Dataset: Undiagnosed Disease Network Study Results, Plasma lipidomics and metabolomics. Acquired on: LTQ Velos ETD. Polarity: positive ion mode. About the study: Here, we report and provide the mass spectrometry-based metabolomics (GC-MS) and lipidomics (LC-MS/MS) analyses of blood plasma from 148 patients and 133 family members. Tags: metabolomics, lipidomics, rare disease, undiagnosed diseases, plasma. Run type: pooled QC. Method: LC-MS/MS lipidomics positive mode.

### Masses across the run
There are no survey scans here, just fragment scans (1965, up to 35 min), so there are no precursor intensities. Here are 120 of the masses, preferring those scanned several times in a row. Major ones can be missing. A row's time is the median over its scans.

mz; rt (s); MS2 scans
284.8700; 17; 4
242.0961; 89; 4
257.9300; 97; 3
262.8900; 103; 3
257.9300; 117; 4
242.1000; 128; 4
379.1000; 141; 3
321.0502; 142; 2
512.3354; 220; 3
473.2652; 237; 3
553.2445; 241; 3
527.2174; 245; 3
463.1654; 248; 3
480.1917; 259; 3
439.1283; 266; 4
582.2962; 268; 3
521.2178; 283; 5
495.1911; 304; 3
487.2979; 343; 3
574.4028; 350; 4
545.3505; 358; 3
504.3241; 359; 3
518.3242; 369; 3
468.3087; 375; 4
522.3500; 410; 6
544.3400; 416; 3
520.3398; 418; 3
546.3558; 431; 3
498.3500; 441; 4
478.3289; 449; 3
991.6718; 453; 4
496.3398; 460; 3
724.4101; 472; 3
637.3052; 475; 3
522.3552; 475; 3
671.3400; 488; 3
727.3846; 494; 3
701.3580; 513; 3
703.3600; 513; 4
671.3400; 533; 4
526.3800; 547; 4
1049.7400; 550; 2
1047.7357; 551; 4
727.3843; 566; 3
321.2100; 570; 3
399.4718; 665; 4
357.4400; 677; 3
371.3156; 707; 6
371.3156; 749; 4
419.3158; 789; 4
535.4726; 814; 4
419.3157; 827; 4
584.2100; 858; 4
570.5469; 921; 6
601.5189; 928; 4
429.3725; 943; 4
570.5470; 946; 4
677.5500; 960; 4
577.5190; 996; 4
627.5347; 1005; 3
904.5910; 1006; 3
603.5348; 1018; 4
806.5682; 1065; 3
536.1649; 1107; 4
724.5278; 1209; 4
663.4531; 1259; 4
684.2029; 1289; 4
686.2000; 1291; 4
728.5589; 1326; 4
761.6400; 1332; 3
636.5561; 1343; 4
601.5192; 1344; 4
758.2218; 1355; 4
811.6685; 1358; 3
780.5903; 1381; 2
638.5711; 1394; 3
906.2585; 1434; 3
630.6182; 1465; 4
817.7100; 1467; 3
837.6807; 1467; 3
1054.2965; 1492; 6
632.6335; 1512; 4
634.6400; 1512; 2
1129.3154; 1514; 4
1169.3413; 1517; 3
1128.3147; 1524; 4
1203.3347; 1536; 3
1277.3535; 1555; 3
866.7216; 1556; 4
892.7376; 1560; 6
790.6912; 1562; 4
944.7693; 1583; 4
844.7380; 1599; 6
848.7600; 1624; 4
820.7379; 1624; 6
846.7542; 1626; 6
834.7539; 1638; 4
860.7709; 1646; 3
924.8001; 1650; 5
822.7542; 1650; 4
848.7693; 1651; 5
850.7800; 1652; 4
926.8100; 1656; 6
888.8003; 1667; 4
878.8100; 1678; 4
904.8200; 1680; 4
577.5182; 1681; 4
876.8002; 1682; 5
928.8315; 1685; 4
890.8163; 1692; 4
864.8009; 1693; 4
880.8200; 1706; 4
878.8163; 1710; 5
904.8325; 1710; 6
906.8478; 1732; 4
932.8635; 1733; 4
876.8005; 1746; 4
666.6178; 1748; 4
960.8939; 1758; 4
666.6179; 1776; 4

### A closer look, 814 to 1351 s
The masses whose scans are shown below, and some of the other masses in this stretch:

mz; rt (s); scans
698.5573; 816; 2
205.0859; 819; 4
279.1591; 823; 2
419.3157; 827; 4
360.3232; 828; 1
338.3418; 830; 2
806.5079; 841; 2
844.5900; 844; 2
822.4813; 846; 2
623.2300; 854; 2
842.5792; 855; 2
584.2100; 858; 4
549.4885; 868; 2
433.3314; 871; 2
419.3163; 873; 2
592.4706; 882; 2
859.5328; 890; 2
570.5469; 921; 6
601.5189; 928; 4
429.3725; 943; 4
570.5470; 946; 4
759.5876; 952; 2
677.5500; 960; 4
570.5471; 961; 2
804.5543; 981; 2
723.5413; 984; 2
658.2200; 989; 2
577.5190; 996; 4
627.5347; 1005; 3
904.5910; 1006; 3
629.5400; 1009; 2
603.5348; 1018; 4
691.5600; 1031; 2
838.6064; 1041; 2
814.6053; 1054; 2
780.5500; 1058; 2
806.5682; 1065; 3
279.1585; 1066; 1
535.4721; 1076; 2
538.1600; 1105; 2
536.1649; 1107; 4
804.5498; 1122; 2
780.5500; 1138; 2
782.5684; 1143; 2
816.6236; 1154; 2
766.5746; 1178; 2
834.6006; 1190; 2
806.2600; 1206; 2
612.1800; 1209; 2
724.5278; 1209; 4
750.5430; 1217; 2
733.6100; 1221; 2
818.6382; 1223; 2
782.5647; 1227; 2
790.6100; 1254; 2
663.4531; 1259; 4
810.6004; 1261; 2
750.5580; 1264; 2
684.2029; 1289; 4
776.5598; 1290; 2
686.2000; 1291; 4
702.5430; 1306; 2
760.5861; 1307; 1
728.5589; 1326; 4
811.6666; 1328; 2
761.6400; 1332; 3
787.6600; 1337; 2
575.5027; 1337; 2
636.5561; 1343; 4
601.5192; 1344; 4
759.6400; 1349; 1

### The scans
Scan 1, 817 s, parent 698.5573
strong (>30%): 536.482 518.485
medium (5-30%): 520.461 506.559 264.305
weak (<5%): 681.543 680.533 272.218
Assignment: Ion C40H76NO8+, likely [M+H]+ of C40H75NO8; structure open. A better scan would help confirm this. Confidence 0.93.
Fragment ions:
- 536.482 = C37H62NO+
- 518.485 = C38H62+•

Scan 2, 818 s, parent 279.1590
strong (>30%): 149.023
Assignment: Tentatively Dibutyl phthalate, CCCCOC(=O)c1ccccc1C(=O)OCCCC or a related isomer (C16H22O4, [M+H]+). Confidence 0.52.
Fragment ions:
- 149.023 = C8H5O3+ loss of C8H18O

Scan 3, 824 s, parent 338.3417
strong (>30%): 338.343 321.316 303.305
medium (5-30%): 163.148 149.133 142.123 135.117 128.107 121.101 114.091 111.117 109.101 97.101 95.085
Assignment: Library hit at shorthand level: FA 22:1 amide | C22H43NO | [M+H]+.
Fragment ions:
- 338.343 = C22H44NO+ precursor
- 321.316 = C22H41O+ loss of NH3
- 303.305 = C22H39+ loss of H2O + NH3
- 163.148 = C12H19+
- 149.133 = C11H17+
- 142.123 = C8H16NO+ loss of C14H28
- 135.117 = C10H15+
- 128.107 = C7H14NO+
- 121.101 = C9H13+
- 114.091 = C6H12NO+
- 111.117 = C8H15+
- 109.101 = C8H13+
- 97.101 = C7H13+

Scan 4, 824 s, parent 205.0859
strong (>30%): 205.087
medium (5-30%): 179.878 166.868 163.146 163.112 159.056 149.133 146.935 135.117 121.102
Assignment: Composition C12H13O3+; not identified further. A better scan would help confirm this.

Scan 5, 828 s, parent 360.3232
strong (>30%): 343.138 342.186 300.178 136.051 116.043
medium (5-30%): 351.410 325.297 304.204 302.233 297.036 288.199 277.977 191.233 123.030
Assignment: Appears at about the same time as scan 3, and together they fit one molecule, C22H43NO, as [M+H]+ there and [M+Na]+ here. The ion is then C22H43NNaO+.

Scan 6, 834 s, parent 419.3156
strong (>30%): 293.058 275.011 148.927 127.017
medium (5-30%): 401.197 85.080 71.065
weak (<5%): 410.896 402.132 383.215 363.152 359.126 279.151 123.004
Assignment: Composition C26H43O4+; not identified further. A better scan would help confirm this. Some main peaks are unassigned, so the spectrum may be mixed.

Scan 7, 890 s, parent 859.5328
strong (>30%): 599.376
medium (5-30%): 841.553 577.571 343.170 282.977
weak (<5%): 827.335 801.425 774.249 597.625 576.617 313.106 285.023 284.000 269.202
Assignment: Ion formula probably C50H76NaO10+. Confidence 0.56.
Fragment ions:
- 577.571 = C42H73+
- 343.170 = C24H23O2+
- 313.106 = C18H17O5+

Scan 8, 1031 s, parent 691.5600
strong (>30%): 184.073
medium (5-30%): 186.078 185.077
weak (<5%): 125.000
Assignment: Likely inorganic or metal-containing ion. A better scan would help confirm this. Confidence 0.63.

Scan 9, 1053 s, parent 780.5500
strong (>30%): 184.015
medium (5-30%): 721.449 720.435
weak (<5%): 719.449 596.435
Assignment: Probably PC 36:5, C44H78NO8P, as [M+H]+. Confidence 0.85.
Fragment ions:
- 184.015 = C7H7NO3P+

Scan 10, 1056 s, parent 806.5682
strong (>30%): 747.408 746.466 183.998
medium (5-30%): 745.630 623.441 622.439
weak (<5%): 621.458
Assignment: Ion formula probably C46H81NO8P+. Some main peaks are unassigned, so the spectrum may be mixed.

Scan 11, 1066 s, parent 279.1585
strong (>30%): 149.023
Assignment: Ion C16H23O4+, likely [M+H]+ of C16H22O4; structure open. Confidence 0.77.
Ranked candidates for C16H22O4 [M+H]+:
- Dibutyl phthalate, CCCCOC(=O)c1ccccc1C(=O)OCCCC 27%
- Diisobutyl phthalate, CC(C)COC(=O)c1ccccc1C(=O)OCC(C)C 6%
- Octyl hydrogen phthalate, CCCCCCCCOC(=O)c1ccccc1C(=O)O 5%
- something else 62%
Fragment ions:
- 149.023 = C8H5O3+ loss of C8H18O

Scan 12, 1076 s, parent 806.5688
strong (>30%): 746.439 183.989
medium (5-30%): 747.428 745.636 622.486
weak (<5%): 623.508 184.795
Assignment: Ion formula probably C46H81NO8P+.

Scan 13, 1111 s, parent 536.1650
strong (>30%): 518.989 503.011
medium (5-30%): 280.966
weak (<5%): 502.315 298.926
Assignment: Likely siloxane background ion. A better scan would help confirm this. Confidence 0.93.

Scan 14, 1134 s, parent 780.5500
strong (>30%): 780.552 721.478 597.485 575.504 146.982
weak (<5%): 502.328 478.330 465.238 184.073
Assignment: Ion C42H80NNaO8P+, likely [M+Na]+ of C42H80NO8P; structure open. Confidence 0.83.
Fragment ions:
- 780.552 = C42H80NNaO8P+ precursor
- 721.478 = C39H71NaO8P+ loss of C3H9N
- 146.982 = C2H5NaO4P+

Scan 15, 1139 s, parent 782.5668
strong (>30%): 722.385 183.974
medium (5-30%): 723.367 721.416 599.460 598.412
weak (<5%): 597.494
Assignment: Ion formula probably C44H81NO8P+. A better scan would help confirm this. Some main peaks are unassigned, so the spectrum may be mixed.

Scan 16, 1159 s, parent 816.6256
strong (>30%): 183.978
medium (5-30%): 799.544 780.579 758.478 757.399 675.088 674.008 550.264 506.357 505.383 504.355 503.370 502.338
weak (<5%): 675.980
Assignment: Ion formula probably C44H87N3O8P+. This ion alone may not settle the call. Confidence 0.55.

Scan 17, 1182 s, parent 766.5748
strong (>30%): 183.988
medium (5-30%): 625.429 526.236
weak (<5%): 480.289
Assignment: Ion formula probably C44H81NO7P+. A better scan would help confirm this.

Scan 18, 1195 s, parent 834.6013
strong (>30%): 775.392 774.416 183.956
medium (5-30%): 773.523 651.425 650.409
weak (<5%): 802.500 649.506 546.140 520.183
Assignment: Ion formula probably C48H85NO8P+. A better scan would help confirm this. Some main peaks are unassigned, so the spectrum may be mixed.

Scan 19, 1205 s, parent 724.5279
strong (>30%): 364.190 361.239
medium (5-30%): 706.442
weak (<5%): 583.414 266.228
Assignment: Ion formula probably C41H75NO7P+. Confidence 0.81. Likely class: Glycerophospholipids. A better scan would help confirm this.
Fragment ions:
- 364.190 = C23H26NO3+
- 361.239 = C22H33O4+

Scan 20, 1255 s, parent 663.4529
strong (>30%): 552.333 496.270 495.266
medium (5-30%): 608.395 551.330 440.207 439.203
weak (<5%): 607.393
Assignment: [M+H]+ of C42H63O4P, probably Tris(2,4-di-tert-butylphenyl)phosphate, CC(C)(C)c1ccc(OP(=O)(Oc2ccc(C(C)(C)C)cc2C(C)(C)C)Oc2ccc(C(C)(C)C)cc2C(C)(C)C)c(C(C)(C)C)c1.

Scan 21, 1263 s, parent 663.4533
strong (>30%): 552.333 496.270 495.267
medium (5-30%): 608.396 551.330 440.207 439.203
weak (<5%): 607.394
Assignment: [M+H]+ of C42H63O4P, probably Tris(2,4-di-tert-butylphenyl)phosphate, CC(C)(C)c1ccc(OP(=O)(Oc2ccc(C(C)(C)C)cc2C(C)(C)C)Oc2ccc(C(C)(C)C)cc2C(C)(C)C)c(C(C)(C)C)c1.

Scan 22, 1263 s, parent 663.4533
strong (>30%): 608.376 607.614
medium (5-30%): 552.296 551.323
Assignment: Composition C42H64O4P+; not identified further. A better scan would help confirm this. Some main peaks are unassigned, so the spectrum may be mixed.

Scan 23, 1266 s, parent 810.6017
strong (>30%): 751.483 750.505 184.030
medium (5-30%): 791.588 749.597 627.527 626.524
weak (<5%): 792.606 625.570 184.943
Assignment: Ion formula probably C46H85NO8P+. Some main peaks are unassigned, so the spectrum may be mixed.

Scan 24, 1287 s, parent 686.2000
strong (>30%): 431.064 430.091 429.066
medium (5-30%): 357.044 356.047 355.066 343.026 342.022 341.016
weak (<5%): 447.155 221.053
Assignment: Likely siloxane background ion. A better scan would help confirm this. Confidence 0.93.

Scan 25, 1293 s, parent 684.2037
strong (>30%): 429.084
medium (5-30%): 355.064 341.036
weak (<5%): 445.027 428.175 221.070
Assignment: Likely siloxane background ion. A better scan would help confirm this. Confidence 0.93.

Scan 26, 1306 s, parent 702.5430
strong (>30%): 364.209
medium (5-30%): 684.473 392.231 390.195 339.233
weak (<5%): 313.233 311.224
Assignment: Composition C39H77NO7P+; not identified further. A better scan would help confirm this.

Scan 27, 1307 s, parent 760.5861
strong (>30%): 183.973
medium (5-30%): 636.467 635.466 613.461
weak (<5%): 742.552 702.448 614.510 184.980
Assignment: Ion formula probably C42H83NO8P+. A better scan would help confirm this. Some main peaks are unassigned, so the spectrum may be mixed.

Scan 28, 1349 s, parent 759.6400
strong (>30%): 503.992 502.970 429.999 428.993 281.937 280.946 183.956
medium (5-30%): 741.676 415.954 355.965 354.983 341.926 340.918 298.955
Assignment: Ion formula probably C43H88N2O6P+. A better scan would help confirm this. Some main peaks are unassigned, so the spectrum may be mixed.

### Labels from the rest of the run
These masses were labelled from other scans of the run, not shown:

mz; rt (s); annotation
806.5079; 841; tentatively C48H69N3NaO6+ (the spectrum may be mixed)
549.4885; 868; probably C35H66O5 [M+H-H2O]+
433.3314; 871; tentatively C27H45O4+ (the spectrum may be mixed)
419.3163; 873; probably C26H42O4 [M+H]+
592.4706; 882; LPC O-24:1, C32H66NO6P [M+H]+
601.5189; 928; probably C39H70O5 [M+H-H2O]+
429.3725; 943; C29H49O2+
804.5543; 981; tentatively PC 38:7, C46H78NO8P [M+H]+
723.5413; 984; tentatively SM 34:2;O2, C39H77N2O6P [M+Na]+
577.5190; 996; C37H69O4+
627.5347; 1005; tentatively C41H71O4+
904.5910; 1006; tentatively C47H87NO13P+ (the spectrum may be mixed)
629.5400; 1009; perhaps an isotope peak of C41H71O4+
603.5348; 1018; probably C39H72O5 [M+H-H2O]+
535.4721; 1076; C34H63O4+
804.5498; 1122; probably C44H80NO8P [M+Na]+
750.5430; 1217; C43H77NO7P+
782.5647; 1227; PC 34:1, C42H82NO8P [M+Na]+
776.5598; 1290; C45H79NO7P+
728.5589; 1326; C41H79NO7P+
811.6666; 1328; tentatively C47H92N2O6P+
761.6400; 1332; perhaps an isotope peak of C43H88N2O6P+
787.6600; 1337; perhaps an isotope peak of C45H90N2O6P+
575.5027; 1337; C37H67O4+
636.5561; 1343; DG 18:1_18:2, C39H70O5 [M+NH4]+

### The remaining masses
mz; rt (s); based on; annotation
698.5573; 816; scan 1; probably C40H75NO8 [M+H]+
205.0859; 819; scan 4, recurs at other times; probably C12H13O3+ (perhaps background, or a peak's tail)
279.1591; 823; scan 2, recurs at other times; tentatively Dibutyl phthalate or an isomer, C16H22O4 [M+H]+, usually a lab contaminant (perhaps background, or a peak's tail)
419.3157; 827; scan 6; probably C26H43O4+ (the spectrum may be mixed)
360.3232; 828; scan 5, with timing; probably [M+Na]+ of the molecule that gives 338.3418 (putatively FA 22:1 amide), usually a lab contaminant
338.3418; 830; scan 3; putatively FA 22:1 amide, C22H43NO [M+H]+, usually a lab contaminant
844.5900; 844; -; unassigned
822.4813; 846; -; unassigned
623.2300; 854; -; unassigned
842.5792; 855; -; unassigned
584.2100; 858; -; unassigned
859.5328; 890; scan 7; tentatively C50H76NaO10+
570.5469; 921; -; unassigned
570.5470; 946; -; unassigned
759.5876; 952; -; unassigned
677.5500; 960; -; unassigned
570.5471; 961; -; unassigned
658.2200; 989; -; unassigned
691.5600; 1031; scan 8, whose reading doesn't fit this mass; unassigned
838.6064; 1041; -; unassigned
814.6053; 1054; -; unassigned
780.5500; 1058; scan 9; likely PC 36:5, C44H78NO8P [M+H]+
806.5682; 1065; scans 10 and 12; tentatively C46H81NO8P+ (the spectrum may be mixed)
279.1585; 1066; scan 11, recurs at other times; probably C16H22O4 [M+H]+ (perhaps background, or a peak's tail)
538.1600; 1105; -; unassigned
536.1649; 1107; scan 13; probably a siloxane background ion
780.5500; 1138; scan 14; probably C42H80NO8P [M+Na]+
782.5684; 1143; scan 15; tentatively C44H81NO8P+ (the spectrum may be mixed)
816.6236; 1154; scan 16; tentatively C44H87N3O8P+
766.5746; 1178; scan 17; tentatively C44H81NO7P+
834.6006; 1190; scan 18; tentatively C48H85NO8P+ (the spectrum may be mixed)
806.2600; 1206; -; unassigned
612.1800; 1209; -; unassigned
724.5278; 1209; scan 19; tentatively C41H75NO7P+
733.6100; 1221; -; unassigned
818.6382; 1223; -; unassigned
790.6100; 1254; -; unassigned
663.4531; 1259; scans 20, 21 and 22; likely Tris(2,4-di-tert-butylphenyl)phosphate, C42H63O4P [M+H]+, usually a lab contaminant
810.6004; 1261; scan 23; tentatively C46H85NO8P+ (the spectrum may be mixed)
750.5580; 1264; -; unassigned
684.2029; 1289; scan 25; probably a siloxane background ion
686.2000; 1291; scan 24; probably a siloxane background ion
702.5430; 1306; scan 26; probably C39H77NO7P+
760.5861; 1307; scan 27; tentatively C42H83NO8P+ (the spectrum may be mixed)
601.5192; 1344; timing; probably [M+H-H2O]+ of the molecule that gives 636.5561 (DG 18:1_18:2)
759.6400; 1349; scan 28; tentatively C43H88N2O6P+ (the spectrum may be mixed)

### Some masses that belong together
- At 830 s, 2 masses probably come from one molecule, putatively FA 22:1 amide (C22H43NO), usually a lab contaminant: 338.3418 [M+H]+ and 360.3232 [M+Na]+.
- At 1343 s, 2 masses probably come from one molecule, DG 18:1_18:2 (C39H70O5): 636.5561 [M+NH4]+ and 601.5192 [M+H-H2O]+.